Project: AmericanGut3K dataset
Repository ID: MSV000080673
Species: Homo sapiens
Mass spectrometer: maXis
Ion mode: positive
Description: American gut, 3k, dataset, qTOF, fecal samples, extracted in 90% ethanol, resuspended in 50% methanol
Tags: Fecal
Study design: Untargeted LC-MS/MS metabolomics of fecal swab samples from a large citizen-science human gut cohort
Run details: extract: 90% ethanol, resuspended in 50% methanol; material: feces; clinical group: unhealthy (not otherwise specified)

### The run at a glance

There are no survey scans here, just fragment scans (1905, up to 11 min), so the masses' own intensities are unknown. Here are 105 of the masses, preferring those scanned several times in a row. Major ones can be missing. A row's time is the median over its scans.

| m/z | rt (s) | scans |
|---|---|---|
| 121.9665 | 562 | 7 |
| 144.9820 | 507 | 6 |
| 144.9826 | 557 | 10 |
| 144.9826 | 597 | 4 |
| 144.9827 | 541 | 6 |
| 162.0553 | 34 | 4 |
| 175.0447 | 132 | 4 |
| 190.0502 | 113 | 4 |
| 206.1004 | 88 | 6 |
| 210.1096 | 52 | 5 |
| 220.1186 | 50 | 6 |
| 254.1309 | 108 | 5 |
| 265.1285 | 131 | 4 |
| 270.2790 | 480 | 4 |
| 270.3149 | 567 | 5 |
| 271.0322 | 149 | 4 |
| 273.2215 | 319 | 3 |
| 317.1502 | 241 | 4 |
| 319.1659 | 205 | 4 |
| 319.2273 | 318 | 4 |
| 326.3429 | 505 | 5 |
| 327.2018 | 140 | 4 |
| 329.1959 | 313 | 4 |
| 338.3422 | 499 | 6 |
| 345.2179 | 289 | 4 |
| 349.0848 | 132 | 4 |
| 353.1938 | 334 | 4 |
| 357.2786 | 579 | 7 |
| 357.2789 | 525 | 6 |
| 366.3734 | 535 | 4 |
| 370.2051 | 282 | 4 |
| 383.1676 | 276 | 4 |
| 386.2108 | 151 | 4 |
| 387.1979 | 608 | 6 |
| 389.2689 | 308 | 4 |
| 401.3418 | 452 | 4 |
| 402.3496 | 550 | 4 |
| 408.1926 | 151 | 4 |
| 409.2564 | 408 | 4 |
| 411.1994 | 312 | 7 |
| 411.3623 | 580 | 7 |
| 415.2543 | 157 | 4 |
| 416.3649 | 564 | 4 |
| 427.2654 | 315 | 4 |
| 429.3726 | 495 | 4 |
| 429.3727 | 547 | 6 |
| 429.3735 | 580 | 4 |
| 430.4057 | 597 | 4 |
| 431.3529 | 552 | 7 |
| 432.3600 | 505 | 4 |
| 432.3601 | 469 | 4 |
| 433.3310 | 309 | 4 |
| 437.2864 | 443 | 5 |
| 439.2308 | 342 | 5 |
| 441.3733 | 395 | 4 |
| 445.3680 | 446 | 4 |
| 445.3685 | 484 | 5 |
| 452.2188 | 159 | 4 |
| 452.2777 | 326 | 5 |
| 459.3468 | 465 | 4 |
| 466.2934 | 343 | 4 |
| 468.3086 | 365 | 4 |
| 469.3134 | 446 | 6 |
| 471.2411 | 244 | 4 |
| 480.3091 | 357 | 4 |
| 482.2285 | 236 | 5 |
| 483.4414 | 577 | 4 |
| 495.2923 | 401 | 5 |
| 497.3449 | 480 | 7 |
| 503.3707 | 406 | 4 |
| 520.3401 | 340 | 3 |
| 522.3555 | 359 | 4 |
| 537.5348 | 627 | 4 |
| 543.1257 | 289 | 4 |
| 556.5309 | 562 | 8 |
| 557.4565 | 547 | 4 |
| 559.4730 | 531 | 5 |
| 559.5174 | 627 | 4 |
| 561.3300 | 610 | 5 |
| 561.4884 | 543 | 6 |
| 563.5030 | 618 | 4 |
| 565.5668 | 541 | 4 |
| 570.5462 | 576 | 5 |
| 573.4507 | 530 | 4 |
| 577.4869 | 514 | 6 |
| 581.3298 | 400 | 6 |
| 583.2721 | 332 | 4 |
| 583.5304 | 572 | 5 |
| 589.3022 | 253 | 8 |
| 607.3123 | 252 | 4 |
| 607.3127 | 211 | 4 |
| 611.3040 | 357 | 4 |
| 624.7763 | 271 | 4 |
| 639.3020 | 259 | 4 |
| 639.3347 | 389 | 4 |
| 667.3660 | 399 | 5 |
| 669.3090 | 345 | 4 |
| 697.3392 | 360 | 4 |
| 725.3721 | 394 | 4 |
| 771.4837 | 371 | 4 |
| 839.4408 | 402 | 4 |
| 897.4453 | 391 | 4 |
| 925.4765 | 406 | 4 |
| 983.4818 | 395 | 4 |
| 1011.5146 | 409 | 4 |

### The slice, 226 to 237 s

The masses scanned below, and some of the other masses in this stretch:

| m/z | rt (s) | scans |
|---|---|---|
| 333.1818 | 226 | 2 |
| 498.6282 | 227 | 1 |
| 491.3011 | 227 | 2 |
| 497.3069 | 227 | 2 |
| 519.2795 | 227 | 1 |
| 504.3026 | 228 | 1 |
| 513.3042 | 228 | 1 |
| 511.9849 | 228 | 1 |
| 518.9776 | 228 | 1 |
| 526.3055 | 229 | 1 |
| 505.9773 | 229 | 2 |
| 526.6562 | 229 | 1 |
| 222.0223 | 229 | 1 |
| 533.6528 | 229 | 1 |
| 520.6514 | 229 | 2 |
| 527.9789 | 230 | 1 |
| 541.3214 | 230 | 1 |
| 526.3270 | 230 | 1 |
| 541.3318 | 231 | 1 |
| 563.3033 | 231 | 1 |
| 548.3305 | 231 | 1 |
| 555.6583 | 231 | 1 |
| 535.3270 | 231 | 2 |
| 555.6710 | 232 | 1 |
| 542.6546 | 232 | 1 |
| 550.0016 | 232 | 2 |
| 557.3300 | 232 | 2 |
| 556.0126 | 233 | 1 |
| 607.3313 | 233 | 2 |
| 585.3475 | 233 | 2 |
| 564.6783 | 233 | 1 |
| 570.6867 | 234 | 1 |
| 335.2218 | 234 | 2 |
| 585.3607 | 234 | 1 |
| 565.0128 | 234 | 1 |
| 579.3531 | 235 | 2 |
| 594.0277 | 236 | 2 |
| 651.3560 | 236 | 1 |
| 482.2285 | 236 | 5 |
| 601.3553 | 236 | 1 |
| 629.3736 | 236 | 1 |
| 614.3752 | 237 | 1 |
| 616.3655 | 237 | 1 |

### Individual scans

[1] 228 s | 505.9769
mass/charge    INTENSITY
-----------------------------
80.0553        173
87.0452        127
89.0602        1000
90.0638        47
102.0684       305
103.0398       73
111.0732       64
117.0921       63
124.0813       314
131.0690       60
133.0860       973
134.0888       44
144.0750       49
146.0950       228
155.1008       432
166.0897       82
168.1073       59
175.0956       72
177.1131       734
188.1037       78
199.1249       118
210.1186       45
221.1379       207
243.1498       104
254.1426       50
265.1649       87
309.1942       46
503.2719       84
By mass alone: 89.0602 C4H9O2+.

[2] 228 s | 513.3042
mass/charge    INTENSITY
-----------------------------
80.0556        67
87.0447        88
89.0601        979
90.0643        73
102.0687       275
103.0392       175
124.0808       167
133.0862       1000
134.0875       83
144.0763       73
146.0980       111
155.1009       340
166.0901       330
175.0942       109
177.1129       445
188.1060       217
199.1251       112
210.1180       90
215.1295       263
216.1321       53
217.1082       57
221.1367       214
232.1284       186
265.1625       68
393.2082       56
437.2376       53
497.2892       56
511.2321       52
By mass alone: 103.0392 C4H7O3+, 89.0601 C4H9O2+, 87.0447 C4H7O2+.

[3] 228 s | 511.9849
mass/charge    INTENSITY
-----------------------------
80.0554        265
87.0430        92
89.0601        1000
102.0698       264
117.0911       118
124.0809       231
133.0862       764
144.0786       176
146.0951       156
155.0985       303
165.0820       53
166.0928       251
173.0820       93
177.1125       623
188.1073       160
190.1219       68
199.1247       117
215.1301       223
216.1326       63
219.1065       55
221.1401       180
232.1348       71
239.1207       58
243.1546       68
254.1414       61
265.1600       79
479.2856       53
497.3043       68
By mass alone: 117.0911 C6H13O2+, 89.0601 C4H9O2+, 87.0430 C4H7O2+.

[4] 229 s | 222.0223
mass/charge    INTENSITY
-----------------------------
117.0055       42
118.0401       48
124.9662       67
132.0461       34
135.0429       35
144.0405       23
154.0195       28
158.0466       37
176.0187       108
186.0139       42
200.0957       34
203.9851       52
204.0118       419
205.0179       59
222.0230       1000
Ion C10H8NO3S+, likely [M+H]+ of C10H7NO3S; structure open.
Assigned peaks: 118.0401 C8H6O+•; 135.0429 C8H7O2+ (C2HNOS lost); 204.0118 C10H6NO2S+ (H2O lost); 222.0230 precursor
Structure candidates for C10H7NO3S [M+H]+, most likely first: Aeruginoic acid, O=C(O)c1csc(-c2ccccc2O)n1: 0.18; 2-(2-formylpyrrol-1-yl)thiophene-3-carboxylic acid, O=Cc1cccn1-c1sccc1C(=O)O: 0.03; not listed: 0.79

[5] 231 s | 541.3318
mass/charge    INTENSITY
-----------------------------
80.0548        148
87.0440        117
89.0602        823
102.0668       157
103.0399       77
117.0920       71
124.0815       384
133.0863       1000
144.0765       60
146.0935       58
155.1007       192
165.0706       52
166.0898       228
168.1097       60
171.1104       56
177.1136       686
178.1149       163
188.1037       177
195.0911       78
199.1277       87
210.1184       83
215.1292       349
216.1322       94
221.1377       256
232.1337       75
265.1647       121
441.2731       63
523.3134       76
Tentative composition C27H50NaO9+. The call may need more than this one scan.
Assigned peaks: 87.0440 C4H7O2+; 89.0602 C4H9O2+; 221.1377 C10H21O5+; 265.1647 C12H25O6+
Structure candidates for C27H50O9 [M+Na]+, most likely first: CCCCCCCCC(CC(=O)O)OC(=O)CC(CCCCCCC)OC1OC(C)C(O)C(O)C1O (in silico): 0.08; CCCCCCCC(CC(=O)OC)OC(=O)CC(CCCCCCC)OC1OC(C)C(O)C(O)C1O (in silico): 0.03; not listed: 0.89

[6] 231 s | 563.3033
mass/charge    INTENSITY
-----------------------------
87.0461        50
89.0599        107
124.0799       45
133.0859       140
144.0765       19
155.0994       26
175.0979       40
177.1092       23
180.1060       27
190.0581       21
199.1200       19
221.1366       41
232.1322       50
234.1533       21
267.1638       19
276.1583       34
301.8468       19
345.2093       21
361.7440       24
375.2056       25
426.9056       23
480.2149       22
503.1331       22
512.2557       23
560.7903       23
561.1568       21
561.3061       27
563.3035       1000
Tentative composition C27H47O12+. A better scan would help confirm this.

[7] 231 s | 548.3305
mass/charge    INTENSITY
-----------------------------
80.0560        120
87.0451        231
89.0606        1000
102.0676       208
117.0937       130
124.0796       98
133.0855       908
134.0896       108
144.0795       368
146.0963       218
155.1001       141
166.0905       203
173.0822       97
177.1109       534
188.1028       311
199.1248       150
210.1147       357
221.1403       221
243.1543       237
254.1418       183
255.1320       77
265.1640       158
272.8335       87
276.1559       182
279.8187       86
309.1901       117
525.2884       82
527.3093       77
Tentative composition C23H50NO13+. A better scan would help confirm this.
Assigned peaks: 177.1109 C8H17O4+; 221.1403 C13H19NO2+•; 265.1640 C12H25O6+; 309.1901 C14H29O7+

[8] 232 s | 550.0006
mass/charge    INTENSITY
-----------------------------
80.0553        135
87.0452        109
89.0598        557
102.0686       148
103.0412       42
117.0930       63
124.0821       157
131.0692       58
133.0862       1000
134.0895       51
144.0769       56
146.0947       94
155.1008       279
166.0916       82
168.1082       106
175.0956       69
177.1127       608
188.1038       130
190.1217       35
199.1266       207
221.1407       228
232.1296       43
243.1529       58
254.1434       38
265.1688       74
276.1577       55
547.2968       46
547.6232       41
By mass alone: 89.0598 C4H9O2+.

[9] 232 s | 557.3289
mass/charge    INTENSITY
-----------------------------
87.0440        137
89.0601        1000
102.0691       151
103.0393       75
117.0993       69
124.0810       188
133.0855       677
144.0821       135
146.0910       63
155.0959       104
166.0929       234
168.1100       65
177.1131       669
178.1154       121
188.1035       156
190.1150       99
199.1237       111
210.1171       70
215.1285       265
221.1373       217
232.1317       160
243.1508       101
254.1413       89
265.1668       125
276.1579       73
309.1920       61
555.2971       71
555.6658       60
By mass alone: 103.0393 C4H7O3+, 89.0601 C4H9O2+, 87.0440 C4H7O2+.

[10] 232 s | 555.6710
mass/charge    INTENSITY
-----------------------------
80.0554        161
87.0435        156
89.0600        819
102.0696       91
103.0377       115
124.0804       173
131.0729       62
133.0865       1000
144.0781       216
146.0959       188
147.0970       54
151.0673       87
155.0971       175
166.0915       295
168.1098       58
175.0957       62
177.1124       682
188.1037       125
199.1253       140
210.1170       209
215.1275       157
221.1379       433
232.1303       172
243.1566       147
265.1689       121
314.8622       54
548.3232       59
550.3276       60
By mass alone: 146.0959 C10H12N+, 89.0600 C4H9O2+, 87.0435 C4H7O2+.

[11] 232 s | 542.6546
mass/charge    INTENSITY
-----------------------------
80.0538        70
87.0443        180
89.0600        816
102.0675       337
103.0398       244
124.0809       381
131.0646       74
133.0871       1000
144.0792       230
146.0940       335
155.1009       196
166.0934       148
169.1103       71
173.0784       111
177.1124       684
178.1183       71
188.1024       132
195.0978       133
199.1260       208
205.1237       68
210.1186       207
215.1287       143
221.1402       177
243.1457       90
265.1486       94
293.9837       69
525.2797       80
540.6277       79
By mass alone: 103.0398 C4H7O3+, 89.0600 C4H9O2+, 87.0443 C4H7O2+.

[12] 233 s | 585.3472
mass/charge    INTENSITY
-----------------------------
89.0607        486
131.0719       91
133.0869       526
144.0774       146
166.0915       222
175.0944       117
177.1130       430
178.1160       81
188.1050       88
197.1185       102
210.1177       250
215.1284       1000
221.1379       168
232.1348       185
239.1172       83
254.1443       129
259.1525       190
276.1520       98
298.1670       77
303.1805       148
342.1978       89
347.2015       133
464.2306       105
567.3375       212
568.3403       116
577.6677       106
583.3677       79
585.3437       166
Tentative composition C27H53O13+. A better scan would help confirm this.

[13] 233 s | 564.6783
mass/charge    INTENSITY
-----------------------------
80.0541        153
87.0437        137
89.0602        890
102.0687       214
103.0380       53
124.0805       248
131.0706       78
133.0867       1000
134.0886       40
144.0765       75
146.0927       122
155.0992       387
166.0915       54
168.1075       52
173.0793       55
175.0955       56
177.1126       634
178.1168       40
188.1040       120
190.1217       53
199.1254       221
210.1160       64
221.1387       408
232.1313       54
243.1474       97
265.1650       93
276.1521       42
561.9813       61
By mass alone: 131.0706 C6H11O3+, 103.0380 C4H7O3+, 89.0602 C4H9O2+, 87.0437 C4H7O2+.

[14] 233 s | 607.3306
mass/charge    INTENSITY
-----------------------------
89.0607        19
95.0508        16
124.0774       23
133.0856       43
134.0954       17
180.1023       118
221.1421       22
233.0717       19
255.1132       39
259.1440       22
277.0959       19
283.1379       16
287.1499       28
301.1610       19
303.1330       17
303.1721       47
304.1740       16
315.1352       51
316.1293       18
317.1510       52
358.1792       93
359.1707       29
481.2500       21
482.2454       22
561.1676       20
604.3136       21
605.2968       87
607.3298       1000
Tentative composition C29H51O13+. A better scan would help confirm this.

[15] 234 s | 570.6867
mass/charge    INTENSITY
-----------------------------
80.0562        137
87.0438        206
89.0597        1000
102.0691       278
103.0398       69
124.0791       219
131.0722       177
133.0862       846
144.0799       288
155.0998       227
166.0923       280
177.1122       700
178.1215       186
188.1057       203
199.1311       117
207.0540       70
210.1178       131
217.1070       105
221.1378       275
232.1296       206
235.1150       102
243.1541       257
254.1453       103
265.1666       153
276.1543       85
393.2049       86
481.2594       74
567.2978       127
By mass alone: 144.0799 C10H10N+, 103.0398 C4H7O3+, 89.0597 C4H9O2+, 87.0438 C4H7O2+.

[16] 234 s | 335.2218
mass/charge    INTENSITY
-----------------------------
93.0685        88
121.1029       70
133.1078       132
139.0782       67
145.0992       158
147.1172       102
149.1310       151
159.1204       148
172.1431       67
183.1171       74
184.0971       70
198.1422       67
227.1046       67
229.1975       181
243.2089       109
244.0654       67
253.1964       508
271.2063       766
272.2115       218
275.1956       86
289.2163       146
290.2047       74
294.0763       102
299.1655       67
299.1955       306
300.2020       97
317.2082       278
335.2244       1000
Mass differences fit CH2O2 to 289.2163, CH2O2 + H2O to 271.2063. By mass alone: 172.1431 C8H18N3O+, 147.1172 C11H15+.

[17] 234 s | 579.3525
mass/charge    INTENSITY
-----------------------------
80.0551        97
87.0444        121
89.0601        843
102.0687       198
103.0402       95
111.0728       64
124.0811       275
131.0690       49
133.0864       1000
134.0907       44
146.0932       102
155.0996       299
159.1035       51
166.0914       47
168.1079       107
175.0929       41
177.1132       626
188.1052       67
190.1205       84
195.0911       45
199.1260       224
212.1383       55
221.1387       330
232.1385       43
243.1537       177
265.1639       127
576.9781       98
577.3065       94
Tentative composition C32H51O9+. A better scan would help confirm this.
Assigned peaks: 87.0444 C4H7O2+; 131.0690 C6H11O3+; 265.1639 C12H25O6+

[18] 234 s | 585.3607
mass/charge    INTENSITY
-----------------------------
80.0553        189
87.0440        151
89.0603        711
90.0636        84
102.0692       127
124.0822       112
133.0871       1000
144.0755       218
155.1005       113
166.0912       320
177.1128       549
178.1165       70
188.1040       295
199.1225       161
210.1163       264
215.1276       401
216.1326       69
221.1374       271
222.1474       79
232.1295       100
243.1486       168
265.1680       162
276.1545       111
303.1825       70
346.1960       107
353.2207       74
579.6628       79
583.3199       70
By mass alone: 144.0755 C5H10N3O2+, 89.0603 C4H9O2+, 87.0440 C4H7O2+.

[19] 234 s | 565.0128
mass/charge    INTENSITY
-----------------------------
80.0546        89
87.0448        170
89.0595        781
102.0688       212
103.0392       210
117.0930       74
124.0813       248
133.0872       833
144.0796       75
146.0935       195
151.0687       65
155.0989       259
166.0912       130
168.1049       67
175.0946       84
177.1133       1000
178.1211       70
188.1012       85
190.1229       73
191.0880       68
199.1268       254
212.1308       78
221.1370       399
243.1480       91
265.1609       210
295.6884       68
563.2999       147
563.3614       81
By mass alone: 103.0392 C4H7O3+, 89.0595 C4H9O2+, 87.0448 C4H7O2+.

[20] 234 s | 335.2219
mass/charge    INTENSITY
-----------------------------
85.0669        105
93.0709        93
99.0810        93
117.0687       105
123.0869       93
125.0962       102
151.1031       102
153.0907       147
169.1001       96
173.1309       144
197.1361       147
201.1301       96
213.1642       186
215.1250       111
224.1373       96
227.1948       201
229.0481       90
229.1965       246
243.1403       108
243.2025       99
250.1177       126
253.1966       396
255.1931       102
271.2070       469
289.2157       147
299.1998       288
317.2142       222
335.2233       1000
The ion is C20H31O4+. A better scan would help confirm this.

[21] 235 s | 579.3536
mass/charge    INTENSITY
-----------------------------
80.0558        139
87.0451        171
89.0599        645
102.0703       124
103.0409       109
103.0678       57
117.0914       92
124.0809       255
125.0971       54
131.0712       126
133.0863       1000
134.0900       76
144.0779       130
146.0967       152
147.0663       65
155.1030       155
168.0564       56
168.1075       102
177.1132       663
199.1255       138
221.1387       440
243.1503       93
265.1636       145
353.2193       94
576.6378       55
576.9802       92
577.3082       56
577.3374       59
Tentative composition C32H51O9+. A better scan would help confirm this.
Assigned peaks: 117.0914 C6H13O2+; 265.1636 C12H25O6+

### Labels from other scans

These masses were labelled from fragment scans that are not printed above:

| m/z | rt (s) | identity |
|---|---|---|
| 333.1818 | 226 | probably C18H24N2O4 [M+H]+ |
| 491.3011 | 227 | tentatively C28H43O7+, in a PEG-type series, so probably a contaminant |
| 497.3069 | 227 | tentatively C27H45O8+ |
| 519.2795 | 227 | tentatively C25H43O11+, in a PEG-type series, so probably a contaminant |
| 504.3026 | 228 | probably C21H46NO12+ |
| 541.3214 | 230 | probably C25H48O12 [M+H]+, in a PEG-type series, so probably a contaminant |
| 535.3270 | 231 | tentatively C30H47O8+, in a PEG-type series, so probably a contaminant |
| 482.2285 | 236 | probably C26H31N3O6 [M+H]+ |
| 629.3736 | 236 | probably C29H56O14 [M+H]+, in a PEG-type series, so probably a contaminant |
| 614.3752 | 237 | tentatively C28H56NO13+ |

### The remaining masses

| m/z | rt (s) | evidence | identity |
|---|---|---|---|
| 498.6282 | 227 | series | probably a PEG-type polymer or detergent, one of a series 44.026 Da apart in neutral mass |
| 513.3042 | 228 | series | probably a PEG-type polymer or detergent, one of a series 44.026 Da apart in neutral mass |
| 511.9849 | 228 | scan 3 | unknown |
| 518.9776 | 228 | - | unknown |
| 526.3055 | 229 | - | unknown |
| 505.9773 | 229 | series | probably a PEG-type polymer or detergent, one of a series 44.026 Da apart in neutral mass |
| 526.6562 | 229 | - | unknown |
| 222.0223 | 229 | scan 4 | probably C10H7NO3S [M+H]+ |
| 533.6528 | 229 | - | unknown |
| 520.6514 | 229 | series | probably a PEG-type polymer or detergent, one of a series 44.026 Da apart in neutral mass |
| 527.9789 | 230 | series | probably a PEG-type polymer or detergent, one of a series 44.026 Da apart in neutral mass |
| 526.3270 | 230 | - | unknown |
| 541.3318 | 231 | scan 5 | tentatively C27H50NaO9+ |
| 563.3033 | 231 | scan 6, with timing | tentatively C27H47O12+, though it may just be [M+Na]+ of the molecule that gives 541.3214 (C25H48O12) |
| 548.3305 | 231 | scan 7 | tentatively C23H50NO13+ |
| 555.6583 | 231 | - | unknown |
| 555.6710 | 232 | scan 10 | unknown |
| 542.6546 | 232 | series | probably a PEG-type polymer or detergent, one of a series 44.026 Da apart in neutral mass |
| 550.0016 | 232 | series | probably a PEG-type polymer or detergent, one of a series 44.026 Da apart in neutral mass |
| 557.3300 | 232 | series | probably a PEG-type polymer or detergent, one of a series 44.026 Da apart in neutral mass |
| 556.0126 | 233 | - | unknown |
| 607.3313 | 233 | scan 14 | tentatively C29H51O13+, in a PEG-type series, so probably a contaminant |
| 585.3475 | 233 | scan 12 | tentatively C27H53O13+, in a PEG-type series, so probably a contaminant |
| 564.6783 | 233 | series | probably a PEG-type polymer or detergent, one of a series 44.026 Da apart in neutral mass |
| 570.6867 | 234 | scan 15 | unknown |
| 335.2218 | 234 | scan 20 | probably C20H31O4+ |
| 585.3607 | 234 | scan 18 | unknown |
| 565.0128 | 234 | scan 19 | unknown |
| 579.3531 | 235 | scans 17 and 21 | tentatively C32H51O9+, in a PEG-type series, so probably a contaminant |
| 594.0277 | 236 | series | probably a PEG-type polymer or detergent, one of a series 44.026 Da apart in neutral mass |
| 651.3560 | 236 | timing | probably [M+Na]+ of the molecule that gives 629.3736 (C29H56O14), in a PEG-type series, so probably a contaminant |
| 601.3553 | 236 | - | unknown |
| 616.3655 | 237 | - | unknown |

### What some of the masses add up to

- At 236 s, 2 masses probably come from one molecule, C29H56O14, in a PEG-type series, so probably a contaminant: 629.3736 [M+H]+ and 651.3560 [M+Na]+.